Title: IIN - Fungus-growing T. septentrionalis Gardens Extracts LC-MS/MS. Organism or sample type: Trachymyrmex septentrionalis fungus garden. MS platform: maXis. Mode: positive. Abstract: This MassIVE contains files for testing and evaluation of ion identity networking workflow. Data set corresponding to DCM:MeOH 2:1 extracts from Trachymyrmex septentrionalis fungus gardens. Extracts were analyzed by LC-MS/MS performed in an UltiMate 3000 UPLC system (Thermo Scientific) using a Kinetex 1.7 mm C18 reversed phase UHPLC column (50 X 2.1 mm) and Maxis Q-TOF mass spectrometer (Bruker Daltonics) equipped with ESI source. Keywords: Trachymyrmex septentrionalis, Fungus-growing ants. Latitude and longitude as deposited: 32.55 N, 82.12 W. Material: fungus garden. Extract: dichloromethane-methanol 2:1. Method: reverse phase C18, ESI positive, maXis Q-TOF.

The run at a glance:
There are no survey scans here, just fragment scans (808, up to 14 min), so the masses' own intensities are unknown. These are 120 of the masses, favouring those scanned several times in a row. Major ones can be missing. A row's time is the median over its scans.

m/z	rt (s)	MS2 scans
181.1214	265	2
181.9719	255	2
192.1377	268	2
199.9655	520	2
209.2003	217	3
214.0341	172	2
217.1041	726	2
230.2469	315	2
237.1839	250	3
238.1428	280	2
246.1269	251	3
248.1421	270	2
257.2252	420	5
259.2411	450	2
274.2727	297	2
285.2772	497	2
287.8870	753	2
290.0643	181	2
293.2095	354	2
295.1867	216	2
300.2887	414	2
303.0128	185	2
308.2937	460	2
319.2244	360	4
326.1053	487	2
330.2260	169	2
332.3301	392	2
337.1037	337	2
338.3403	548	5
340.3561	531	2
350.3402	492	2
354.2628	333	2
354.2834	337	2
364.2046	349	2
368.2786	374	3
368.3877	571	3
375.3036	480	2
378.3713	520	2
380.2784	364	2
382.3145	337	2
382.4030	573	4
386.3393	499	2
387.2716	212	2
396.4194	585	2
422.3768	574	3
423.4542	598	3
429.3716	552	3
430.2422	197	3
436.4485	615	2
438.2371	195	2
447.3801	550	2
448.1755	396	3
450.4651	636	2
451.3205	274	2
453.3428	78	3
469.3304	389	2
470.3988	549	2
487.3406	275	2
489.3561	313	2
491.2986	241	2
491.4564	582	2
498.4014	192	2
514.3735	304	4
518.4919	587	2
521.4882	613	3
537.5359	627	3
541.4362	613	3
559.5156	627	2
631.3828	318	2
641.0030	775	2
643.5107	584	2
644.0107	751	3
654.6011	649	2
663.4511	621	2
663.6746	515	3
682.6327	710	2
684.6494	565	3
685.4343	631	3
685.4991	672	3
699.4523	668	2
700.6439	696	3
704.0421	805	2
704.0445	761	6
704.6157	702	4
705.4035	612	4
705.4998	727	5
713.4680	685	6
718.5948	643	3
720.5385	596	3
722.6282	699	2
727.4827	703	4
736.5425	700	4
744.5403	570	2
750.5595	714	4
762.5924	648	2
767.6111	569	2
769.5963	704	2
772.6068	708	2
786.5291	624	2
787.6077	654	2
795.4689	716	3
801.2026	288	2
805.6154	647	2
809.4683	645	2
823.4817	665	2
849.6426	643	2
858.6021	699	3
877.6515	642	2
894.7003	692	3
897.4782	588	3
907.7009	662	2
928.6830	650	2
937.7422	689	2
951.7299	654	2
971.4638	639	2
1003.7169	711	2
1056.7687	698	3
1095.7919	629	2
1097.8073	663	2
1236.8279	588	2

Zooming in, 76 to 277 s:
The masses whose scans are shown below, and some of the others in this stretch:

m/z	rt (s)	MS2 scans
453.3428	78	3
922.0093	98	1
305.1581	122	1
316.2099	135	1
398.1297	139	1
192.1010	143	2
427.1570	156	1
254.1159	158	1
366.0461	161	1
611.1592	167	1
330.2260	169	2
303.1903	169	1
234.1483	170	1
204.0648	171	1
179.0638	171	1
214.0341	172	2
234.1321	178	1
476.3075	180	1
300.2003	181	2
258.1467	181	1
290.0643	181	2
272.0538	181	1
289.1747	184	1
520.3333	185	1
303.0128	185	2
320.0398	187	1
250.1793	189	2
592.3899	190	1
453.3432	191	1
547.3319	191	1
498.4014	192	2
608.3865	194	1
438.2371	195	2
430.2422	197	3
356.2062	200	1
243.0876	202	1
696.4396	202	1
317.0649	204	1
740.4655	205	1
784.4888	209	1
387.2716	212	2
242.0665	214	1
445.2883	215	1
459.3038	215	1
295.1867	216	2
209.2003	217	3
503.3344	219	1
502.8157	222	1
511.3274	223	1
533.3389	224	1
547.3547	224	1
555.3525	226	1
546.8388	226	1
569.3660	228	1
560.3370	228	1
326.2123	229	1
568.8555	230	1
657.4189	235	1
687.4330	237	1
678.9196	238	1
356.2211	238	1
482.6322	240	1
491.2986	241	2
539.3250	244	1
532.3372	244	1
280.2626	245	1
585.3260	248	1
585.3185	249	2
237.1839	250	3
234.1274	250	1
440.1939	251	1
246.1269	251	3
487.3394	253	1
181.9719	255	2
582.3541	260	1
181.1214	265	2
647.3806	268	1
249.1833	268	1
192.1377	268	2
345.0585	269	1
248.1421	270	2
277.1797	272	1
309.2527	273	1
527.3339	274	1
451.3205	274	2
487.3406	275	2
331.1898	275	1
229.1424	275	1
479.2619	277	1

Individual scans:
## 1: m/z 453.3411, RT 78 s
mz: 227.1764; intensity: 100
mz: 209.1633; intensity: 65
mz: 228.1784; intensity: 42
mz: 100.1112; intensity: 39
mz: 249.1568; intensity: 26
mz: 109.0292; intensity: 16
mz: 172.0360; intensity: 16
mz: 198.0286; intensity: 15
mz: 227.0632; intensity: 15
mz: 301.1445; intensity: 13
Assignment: Tentative composition C24H45N4O4+. Confidence 0.53.
Fragment ions: 100.1112: C6H14N+; 109.0292: C6H5O2+; 172.0360: C5H6N3O4+; 209.1633: C12H21N2O+; 227.1764: C12H23N2O2+; 249.1568: C9H21N4O4+

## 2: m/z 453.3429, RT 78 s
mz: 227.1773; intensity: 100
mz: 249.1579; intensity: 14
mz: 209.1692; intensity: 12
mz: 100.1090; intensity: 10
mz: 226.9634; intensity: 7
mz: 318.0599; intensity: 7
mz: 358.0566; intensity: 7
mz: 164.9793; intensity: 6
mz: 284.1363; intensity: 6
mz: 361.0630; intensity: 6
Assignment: Tentative composition C24H45N4O4+.

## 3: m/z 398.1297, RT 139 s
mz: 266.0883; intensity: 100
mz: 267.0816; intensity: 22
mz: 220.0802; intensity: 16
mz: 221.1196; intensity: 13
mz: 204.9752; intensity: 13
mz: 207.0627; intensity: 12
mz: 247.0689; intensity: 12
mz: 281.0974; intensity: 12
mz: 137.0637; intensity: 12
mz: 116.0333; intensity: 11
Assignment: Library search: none. No formula scored well. Mass differences fit C5H8O4 to 266.0883. Fragments with one fitting formula: 116.0333 C4H6NO3+.

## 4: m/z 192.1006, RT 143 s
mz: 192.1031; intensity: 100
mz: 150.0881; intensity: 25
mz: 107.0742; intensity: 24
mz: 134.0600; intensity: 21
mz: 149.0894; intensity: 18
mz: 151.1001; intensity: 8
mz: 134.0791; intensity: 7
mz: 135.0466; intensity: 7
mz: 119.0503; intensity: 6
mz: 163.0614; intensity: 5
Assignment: Tentative composition C11H14NO2+. A better scan would help confirm this.

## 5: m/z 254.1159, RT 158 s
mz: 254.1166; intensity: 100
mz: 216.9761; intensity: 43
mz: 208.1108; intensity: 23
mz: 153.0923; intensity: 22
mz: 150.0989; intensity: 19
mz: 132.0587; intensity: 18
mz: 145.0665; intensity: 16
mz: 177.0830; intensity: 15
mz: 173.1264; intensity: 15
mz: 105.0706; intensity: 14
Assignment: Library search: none. No formula scored well. Mass differences fit CH2O2 to 208.1108. Fragments with one fitting formula: 105.0706 C8H9+.

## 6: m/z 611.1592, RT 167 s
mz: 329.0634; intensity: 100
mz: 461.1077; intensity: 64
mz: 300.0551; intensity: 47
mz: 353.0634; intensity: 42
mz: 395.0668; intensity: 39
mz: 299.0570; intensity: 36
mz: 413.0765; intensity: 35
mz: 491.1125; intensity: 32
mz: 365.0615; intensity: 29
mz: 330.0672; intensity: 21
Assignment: Composition C27H31O16+; not identified further. Confidence 0.98.
Fragment ions: 299.0570: C16H11O6+; 329.0634: C17H13O7+; 353.0634: C19H13O7+; 395.0668: C10H19O16+; 461.1077: C22H21O11+ (C5H10O5 lost)

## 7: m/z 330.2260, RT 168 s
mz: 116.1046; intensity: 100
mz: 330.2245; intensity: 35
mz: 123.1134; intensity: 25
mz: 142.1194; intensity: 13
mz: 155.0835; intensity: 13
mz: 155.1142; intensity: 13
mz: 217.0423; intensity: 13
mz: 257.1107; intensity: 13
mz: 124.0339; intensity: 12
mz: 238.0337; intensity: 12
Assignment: Tentative composition C17H32NO5+. A better scan would help confirm this.

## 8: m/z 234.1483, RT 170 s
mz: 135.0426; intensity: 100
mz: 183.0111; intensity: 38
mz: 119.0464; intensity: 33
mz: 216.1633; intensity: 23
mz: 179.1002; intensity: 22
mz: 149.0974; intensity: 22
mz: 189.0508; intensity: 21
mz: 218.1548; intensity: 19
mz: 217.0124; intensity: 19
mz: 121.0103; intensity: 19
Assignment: Tentative composition C14H20NO2+. Some main peaks are unassigned, so the spectrum may be mixed.

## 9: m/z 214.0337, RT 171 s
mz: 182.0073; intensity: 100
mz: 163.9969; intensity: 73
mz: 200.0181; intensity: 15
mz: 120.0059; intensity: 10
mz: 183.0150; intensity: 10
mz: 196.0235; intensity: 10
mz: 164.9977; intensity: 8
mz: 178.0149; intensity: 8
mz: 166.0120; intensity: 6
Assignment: Ion C8H8NO6+, likely [M+H]+ of C8H7NO6; structure open. Confidence 0.96.
Fragment ions: 166.0120: C7H4NO4+ (CH4O2 lost); 182.0073: C7H4NO5+ (CH4O lost); 196.0235: C8H6NO5+ (H2O lost); 200.0181: C7H6NO6+ (CH2 lost)

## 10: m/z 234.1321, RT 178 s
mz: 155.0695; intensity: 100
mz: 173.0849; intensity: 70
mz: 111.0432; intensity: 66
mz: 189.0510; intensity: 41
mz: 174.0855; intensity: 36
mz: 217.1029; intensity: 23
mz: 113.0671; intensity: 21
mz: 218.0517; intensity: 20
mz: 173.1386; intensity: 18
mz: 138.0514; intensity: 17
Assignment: Tentative composition C10H20NO5+. Some main peaks are unassigned, so the spectrum may be mixed.

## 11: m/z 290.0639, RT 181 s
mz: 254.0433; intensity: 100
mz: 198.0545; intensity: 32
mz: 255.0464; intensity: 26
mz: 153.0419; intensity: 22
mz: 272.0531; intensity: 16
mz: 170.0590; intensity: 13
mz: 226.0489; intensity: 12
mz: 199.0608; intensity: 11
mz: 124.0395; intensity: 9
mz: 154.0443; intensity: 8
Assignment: Ion C14H12NO6+, likely [M+H]+ of C14H11NO6; structure open. Confidence 0.98.
Fragment ions: 124.0395: C6H6NO2+ (C8H6O4 lost); 170.0590: C11H8NO+ (C3H4O5 lost); 198.0545: C12H8NO2+ (C2H4O4 lost); 226.0489: C13H8NO3+ (CH2O2 + H2O lost); 254.0433: C14H8NO4+ (2 H2O lost); 272.0531: C14H10NO5+ (H2O lost)
Ranked candidates for C14H11NO6 [M+H]+: 5-(3-carboxy-4-hydroxyanilino)-2-hydroxybenzoic acid, O=C(O)c1cc(Nc2ccc(O)c(C(=O)O)c2)ccc1O (0.18); something else (0.82)

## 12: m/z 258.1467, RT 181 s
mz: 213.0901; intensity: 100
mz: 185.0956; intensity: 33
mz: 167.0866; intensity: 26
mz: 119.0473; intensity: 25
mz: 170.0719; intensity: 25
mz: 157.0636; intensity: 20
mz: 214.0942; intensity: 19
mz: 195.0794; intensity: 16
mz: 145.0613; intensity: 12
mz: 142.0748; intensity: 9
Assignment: Tentative composition C16H20NO2+. Confidence 0.69.
Fragment ions: 157.0636: C11H9O+ (C5H11NO lost); 167.0866: C13H11+ (C3H9NO2 lost); 185.0956: C13H13O+ (C3H7NO lost); 195.0794: C14H11O+; 213.0901: C14H13O2+ (C2H7N lost)

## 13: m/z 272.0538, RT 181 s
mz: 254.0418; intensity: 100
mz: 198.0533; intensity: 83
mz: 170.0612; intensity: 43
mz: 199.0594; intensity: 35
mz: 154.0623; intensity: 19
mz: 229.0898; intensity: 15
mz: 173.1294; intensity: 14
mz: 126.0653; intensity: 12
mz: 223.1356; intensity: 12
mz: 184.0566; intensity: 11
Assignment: Appears at about the same time as scan 11, and together they fit one molecule, C14H11NO6, as [M+H]+ there and [M+H-H2O]+ here. So this ion is probably C14H10NO5+.

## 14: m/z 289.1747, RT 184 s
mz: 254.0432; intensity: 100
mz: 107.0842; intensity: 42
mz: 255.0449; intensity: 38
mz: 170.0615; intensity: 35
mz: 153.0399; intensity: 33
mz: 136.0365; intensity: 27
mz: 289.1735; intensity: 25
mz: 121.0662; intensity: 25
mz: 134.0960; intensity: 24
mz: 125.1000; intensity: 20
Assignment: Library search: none. No formula scored well. Fragments with one fitting formula: 134.0960 C9H12N+.

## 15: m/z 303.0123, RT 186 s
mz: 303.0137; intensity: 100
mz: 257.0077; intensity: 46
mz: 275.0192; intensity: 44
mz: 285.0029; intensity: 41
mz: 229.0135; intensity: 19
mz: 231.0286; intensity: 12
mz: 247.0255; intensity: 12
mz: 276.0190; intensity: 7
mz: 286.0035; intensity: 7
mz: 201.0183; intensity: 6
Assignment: Neutral formula C14H6O8 ([M+H]+); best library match Ellagic acid, SMILES Oc1c(O)cc2c(=O)oc3c(O)c(O)cc4c(=O)oc1c2c34.
Fragment ions: 231.0286: C12H7O5+ (C2O3 lost); 247.0255: C12H7O6+ (C2O2 lost); 275.0192: C13H7O7+ (CO lost); 303.0137: precursor

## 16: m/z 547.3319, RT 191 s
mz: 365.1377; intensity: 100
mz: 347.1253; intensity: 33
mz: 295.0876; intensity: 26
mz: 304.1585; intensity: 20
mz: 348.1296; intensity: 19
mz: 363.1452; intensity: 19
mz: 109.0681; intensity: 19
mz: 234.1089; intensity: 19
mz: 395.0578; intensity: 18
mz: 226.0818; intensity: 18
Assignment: Tentative composition C24H51O13+. Another ion of the same compound would help confirm this. Some main peaks are unassigned, so the spectrum may be mixed.

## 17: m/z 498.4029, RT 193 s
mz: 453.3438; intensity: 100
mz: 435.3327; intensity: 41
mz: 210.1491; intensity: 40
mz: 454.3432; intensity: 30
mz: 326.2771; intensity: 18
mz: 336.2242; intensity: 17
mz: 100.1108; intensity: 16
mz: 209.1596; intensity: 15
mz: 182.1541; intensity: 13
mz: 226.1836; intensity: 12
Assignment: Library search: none. No formula scored well. Mass differences fit C2H7N to 453.3438. Fragments with one fitting formula: 100.1108 C6H14N+.

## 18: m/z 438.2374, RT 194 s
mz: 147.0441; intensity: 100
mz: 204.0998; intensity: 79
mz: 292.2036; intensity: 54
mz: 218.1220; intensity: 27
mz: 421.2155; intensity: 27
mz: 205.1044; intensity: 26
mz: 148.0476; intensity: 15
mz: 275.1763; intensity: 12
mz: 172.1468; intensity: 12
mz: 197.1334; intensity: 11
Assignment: [M+H]+ of C25H31N3O4, probably Dicoumaroyl Spermidine, O=C(C=Cc1ccc(O)cc1)NCCCCNCCCNC(=O)C=Cc1ccc(O)cc1. Confidence 0.75.
Fragment ions: 147.0441: C9H7O2+ coumaroyl acylium; 197.1334: C15H17+; 275.1763: C16H23N2O2+ (C9H9NO2 lost); 421.2155: C25H29N2O4+ (NH3 lost)
Ranked candidates for C25H31N3O4 [M+H]+: Dicoumaroyl Spermidine, O=C(C=Cc1ccc(O)cc1)NCCCCNCCCNC(=O)C=Cc1ccc(O)cc1 (0.75); O=C1CC(c2ccc(O)cc2)NCCCN(C(=O)C=Cc2ccc(O)cc2)CCCCN1 (0.08); something else (0.17)

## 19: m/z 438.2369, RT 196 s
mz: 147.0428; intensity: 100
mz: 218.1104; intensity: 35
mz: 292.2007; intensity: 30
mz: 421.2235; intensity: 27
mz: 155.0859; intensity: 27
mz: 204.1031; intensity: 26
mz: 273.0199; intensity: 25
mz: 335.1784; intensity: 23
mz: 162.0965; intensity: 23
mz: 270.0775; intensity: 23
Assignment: Composition C25H32N3O4+; not identified further. A better scan would help confirm this.

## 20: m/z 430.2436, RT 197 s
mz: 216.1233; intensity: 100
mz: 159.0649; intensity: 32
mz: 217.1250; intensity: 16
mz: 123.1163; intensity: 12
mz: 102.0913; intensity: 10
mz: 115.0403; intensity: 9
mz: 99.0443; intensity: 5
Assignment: [M+H]+ of C21H35NO8, probably COC(=O)CCC(=O)OCCN1C(C)(C)CC(OC(=O)CCC(=O)OC)CC1(C)C. Confidence 0.76.
Fragment ions: 99.0443: C5H7O2+; 102.0913: C5H12NO+; 123.1163: C9H15+; 159.0649: C7H11O4+; 216.1233: C10H18NO4+
Ranked candidates for C21H35NO8 [M+H]+: COC(=O)CCC(=O)OCCN1C(C)(C)CC(OC(=O)CCC(=O)OC)CC1(C)C (0.76); something else (0.24)

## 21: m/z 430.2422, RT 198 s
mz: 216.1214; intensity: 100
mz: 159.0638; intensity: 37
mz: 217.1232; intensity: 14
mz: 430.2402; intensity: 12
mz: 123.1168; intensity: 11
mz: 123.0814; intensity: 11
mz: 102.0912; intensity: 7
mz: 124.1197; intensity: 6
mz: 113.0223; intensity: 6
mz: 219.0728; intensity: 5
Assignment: [M+H]+ of C21H35NO8, probably COC(=O)CCC(=O)OCCN1C(C)(C)CC(OC(=O)CCC(=O)OC)CC1(C)C. A better scan would help confirm this. Confidence 0.73.
Fragment ions: 102.0912: C5H12NO+; 113.0223: C5H5O3+; 123.0814: C8H11O+; 123.1168: C9H15+; 159.0638: C7H11O4+; 216.1214: C10H18NO4+; 430.2402: precursor
Ranked candidates for C21H35NO8 [M+H]+: COC(=O)CCC(=O)OCCN1C(C)(C)CC(OC(=O)CCC(=O)OC)CC1(C)C (0.73); something else (0.27)

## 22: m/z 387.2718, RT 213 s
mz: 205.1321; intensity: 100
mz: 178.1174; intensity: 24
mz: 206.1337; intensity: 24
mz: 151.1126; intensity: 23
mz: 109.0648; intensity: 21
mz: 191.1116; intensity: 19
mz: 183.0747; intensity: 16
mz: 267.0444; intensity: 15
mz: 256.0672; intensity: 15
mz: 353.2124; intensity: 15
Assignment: Composition C20H36N4NaO2+; not identified further. A better scan would help confirm this. Confidence 0.96.
Fragment ions: 109.0648: C7H9O+; 151.1126: C10H15O+

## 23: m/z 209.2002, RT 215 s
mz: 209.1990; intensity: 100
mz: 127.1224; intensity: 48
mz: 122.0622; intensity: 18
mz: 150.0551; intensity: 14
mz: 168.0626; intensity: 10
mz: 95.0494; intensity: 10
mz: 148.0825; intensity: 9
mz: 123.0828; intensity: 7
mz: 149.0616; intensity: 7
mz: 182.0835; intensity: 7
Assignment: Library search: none. No formula scored well. Fragments with one fitting formula: 127.1224 C7H15N2+.

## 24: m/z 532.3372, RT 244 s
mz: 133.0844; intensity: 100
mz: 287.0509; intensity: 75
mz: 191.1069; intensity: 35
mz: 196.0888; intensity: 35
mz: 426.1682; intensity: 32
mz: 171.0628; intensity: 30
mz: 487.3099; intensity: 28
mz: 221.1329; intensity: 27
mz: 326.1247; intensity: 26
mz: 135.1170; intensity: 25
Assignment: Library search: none. No formula scored well. Fragments with one fitting formula: 135.1170 C10H15+.

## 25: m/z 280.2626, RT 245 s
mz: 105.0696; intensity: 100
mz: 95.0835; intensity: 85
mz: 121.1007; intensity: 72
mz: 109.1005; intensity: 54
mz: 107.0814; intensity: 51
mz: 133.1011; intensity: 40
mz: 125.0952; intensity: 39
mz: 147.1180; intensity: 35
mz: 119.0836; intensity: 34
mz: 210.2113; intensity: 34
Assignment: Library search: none. No formula scored well.

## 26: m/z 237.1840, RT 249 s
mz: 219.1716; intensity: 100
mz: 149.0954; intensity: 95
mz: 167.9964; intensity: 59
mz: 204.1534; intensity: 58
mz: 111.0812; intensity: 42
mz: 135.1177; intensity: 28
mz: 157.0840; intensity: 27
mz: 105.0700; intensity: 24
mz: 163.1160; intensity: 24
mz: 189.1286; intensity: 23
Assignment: Ion C15H25O2+, likely [M+H]+ of C15H24O2; structure open. Some main peaks are unassigned, so the spectrum may be mixed.

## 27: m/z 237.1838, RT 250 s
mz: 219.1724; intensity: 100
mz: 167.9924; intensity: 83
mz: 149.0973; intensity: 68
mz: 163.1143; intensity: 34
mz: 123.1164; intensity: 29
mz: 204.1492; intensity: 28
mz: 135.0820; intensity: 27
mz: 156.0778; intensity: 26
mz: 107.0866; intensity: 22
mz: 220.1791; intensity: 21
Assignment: Composition C15H25O2+; not identified further. Some main peaks are unassigned, so the spectrum may be mixed.

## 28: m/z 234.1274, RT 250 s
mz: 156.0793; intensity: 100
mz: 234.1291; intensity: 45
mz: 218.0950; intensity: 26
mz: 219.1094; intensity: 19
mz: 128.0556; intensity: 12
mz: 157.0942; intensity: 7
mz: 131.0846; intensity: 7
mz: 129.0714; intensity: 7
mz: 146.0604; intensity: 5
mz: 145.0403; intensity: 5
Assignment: Tentative composition C17H16N+. Confidence 0.69.
Fragment ions: 131.0846: C10H11+ (C7H5N lost); 156.0793: C11H10N+ (C6H6 lost); 218.0950: C16H12N+ (CH4 lost); 234.1291: precursor

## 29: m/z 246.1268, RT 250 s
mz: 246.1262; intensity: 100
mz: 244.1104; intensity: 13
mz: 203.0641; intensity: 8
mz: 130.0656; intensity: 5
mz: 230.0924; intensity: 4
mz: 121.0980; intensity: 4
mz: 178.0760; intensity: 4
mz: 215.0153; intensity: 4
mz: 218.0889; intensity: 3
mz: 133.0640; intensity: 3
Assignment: Tentative composition C18H16N+.

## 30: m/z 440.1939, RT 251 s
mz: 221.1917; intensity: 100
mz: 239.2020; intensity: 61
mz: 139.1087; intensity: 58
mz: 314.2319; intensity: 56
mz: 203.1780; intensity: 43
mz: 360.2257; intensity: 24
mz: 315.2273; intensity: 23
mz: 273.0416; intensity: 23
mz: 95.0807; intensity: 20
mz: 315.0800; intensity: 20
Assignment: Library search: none. No formula scored well. Mass differences fit HPO3 to 360.2257.

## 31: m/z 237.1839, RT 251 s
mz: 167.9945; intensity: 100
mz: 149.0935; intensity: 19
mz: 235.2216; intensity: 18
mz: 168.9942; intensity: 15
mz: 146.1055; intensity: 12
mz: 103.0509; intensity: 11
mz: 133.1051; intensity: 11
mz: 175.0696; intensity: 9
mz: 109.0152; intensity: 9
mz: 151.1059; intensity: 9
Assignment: Composition C15H25O2+; not identified further. A better scan would help confirm this. Some main peaks are unassigned, so the spectrum may be mixed.

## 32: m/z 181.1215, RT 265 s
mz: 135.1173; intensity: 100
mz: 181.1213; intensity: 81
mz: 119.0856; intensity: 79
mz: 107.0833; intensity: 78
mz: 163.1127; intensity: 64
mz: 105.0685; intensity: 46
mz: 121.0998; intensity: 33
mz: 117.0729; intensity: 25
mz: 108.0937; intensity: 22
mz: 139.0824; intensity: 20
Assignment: Ion C11H17O2+, likely [M+H]+ of C11H16O2; structure open. Confidence 0.89.
Fragment ions: 105.0685: C8H9+ (C3H8O2 lost); 119.0856: C9H11+ (C2H6O2 lost); 121.0998: C9H13+ (C2H4O2 lost); 135.1173: C10H15+ (CH2O2 lost); 163.1127: C11H15O+ (H2O lost); 181.1213: precursor
Ranked candidates for C11H16O2 [M+H]+: Dihydroactinidiolide, CC1(C)CCCC2(C)OC(=O)C=C12 (0.21); 4,4,7a-trimethyl-3a,7-dihydro-3H-1-benzofuran-2-one, CC1(C)C=CCC2(C)OC(=O)CC12 (0.07); 7E,10-undecadien-4-olide, C=CCC=CCCC1CCC(=O)O1 (0.04); something else (0.68)

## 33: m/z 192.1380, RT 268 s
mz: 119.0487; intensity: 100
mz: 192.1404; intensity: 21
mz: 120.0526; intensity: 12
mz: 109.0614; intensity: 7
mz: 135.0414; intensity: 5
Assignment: Composition C12H18NO+; not identified further. Confidence 1.00.
Fragment ions: 119.0487: C8H7O+ (C4H11N lost); 192.1404: precursor

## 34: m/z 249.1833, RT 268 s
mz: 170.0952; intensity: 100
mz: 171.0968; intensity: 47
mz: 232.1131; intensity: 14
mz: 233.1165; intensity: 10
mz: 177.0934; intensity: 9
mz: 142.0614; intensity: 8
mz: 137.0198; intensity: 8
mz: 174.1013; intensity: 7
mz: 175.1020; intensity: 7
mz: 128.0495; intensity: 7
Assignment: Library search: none. No formula scored well.

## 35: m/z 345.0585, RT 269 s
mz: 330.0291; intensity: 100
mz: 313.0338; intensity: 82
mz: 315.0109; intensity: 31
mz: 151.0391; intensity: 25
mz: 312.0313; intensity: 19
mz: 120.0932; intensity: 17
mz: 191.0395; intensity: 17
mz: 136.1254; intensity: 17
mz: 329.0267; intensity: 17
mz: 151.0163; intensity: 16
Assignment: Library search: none. No formula scored well. Mass differences fit CH4O to 313.0338.

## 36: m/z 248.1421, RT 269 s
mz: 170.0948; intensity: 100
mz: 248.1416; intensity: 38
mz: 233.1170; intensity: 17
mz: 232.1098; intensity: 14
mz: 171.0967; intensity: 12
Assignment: Tentative composition C18H18N+. A better scan would help confirm this.

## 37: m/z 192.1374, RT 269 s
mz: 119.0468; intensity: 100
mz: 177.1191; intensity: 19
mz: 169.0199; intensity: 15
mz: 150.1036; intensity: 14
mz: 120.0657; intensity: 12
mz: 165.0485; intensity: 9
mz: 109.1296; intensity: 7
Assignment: Tentative composition C12H18NO+. Some main peaks are unassigned, so the spectrum may be mixed.

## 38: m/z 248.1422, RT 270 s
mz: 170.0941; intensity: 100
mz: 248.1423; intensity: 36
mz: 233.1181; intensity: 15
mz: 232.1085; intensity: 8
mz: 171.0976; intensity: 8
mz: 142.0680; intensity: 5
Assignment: Composition C18H18N+; not identified further. A better scan would help confirm this. Some main peaks are unassigned, so the spectrum may be mixed.

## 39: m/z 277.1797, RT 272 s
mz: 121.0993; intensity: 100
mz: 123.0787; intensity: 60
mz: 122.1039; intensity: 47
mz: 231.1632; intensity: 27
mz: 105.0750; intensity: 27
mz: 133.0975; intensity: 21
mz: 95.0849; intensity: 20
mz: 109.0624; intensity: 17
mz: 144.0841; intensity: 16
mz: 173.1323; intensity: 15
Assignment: Tentative composition C17H25O3+. Some main peaks are unassigned, so the spectrum may be mixed.

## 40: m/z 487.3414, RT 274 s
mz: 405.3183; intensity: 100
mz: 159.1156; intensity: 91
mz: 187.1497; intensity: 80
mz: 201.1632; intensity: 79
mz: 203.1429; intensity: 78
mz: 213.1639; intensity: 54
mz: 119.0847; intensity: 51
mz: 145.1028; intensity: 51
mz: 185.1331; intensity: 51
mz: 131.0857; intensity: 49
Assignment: Ion C30H47O5+, likely [M+H]+ of C30H46O5; structure open. Confidence 0.71.
Fragment ions: 119.0847: C9H11+; 131.0857: C10H11+; 159.1156: C12H15+; 185.1331: C14H17+; 201.1632: C15H21+; 203.1429: C14H19O+; 213.1639: C16H21+; 405.3183: C29H41O+
Ranked candidates for C30H48O6 [M+H-H2O]+: Myrianthic acid, CC1CCC2(C(=O)O)CCC3(C)C(=CCC4C5(C)CC(O)C(O)C(C)(CO)C5CCC43C)C2C1(C)O (0.11); something else (0.89)

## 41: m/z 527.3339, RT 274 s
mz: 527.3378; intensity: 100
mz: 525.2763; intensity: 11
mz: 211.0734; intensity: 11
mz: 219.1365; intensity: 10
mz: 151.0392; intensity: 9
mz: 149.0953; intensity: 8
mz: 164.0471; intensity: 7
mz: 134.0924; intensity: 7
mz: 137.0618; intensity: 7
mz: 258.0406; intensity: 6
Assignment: Tentative composition C30H48NaO6+. Another ion of the same compound would help confirm this.

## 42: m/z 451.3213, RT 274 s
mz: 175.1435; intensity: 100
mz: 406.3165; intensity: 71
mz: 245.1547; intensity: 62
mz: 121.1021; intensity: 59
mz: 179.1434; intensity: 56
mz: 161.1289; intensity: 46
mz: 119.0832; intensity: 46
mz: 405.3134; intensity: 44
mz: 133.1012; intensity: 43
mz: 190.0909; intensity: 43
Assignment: Tentative composition C30H43O3+. Another ion of the same compound would help confirm this. Some main peaks are unassigned, so the spectrum may be mixed.

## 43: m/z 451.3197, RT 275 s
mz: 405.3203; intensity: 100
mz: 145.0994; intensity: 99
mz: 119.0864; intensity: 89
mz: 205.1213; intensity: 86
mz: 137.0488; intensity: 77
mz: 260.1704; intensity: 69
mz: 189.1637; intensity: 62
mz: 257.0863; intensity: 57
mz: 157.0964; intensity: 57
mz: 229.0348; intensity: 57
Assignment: Tentative composition C30H43O3+. Another ion of the same compound would help confirm this. Some main peaks are unassigned, so the spectrum may be mixed.

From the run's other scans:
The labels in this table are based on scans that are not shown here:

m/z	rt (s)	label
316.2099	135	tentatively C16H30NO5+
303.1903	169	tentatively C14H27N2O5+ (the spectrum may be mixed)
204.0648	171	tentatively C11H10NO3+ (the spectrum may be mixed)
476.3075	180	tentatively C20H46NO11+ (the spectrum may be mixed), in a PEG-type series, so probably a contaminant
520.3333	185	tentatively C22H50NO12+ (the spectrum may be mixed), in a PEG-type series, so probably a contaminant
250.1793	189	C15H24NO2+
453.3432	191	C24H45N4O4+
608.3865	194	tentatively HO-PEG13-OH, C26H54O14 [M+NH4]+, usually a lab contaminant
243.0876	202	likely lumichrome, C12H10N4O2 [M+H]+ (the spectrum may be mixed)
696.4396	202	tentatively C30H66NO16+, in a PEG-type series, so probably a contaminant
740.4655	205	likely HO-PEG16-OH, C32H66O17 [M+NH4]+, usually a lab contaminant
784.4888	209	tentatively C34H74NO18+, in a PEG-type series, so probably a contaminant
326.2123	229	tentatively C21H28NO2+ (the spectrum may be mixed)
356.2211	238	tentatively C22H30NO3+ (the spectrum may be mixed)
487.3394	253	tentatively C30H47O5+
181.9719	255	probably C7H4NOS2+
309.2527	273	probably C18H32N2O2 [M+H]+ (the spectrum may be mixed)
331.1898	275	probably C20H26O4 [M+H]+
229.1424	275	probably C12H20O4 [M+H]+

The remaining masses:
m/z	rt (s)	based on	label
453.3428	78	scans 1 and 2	tentatively C24H45N4O4+
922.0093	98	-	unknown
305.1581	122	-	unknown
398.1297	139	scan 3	unknown
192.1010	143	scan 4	tentatively C11H14NO2+
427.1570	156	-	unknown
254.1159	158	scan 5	unknown
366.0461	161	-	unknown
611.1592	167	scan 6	C27H31O16+
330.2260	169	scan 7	tentatively C17H32NO5+
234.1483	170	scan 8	tentatively C14H20NO2+ (the spectrum may be mixed)
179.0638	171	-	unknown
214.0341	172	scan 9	probably C8H7NO6 [M+H]+
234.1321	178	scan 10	tentatively C10H20NO5+ (the spectrum may be mixed)
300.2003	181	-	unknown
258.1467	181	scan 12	tentatively C16H20NO2+
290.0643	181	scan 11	probably C14H11NO6 [M+H]+
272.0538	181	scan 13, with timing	probably [M+H-H2O]+ of the molecule that gives 290.0643 (C14H11NO6)
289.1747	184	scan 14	unknown
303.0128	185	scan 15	putatively Ellagic acid, C14H6O8 [M+H]+
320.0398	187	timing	probably [M+NH4]+ of the molecule that gives 303.0128 (putatively Ellagic acid)
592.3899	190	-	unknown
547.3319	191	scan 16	tentatively C24H51O13+ (the spectrum may be mixed)
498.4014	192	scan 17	unknown
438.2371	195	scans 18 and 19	likely Dicoumaroyl Spermidine, C25H31N3O4 [M+H]+
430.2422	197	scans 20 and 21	likely COC(=O)CCC(=O)OCCN1C(C)(C)CC(OC(=O)CCC(=O)OC)CC1(C)C, C21H35NO8 [M+H]+, usually a lab contaminant
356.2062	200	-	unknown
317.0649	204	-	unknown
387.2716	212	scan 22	probably C20H36N4NaO2+
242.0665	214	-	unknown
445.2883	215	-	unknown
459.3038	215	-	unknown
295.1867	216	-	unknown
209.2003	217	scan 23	unknown
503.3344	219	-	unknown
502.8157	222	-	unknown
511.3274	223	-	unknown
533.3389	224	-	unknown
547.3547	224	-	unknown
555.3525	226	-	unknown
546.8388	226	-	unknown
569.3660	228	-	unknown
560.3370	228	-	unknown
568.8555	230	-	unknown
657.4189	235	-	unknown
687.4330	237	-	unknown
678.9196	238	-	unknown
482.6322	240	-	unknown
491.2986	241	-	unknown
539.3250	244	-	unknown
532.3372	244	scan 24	unknown
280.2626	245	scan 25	unknown
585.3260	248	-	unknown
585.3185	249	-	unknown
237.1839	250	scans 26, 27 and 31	probably C15H24O2 [M+H]+ (the spectrum may be mixed)
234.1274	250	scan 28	tentatively C17H16N+
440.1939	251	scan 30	unknown
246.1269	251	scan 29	tentatively C18H16N+
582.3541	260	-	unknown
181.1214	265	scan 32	probably C11H16O2 [M+H]+
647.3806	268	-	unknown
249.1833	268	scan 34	unknown
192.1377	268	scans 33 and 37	C12H18NO+
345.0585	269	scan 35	unknown
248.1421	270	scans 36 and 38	tentatively C18H18N+
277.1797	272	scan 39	tentatively C17H25O3+ (the spectrum may be mixed)
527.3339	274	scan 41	tentatively C30H48NaO6+
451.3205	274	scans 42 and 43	tentatively C30H43O3+ (the spectrum may be mixed)
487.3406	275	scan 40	probably C30H46O5 [M+H]+
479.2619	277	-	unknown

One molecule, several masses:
- At 181 s, 2 masses probably come from one molecule, C14H11NO6: 290.0643 [M+H]+ and 272.0538 [M+H-H2O]+.
- At 185 s, 2 masses probably come from one molecule, putatively Ellagic acid (C14H6O8): 303.0128 [M+H]+ and 320.0398 [M+NH4]+.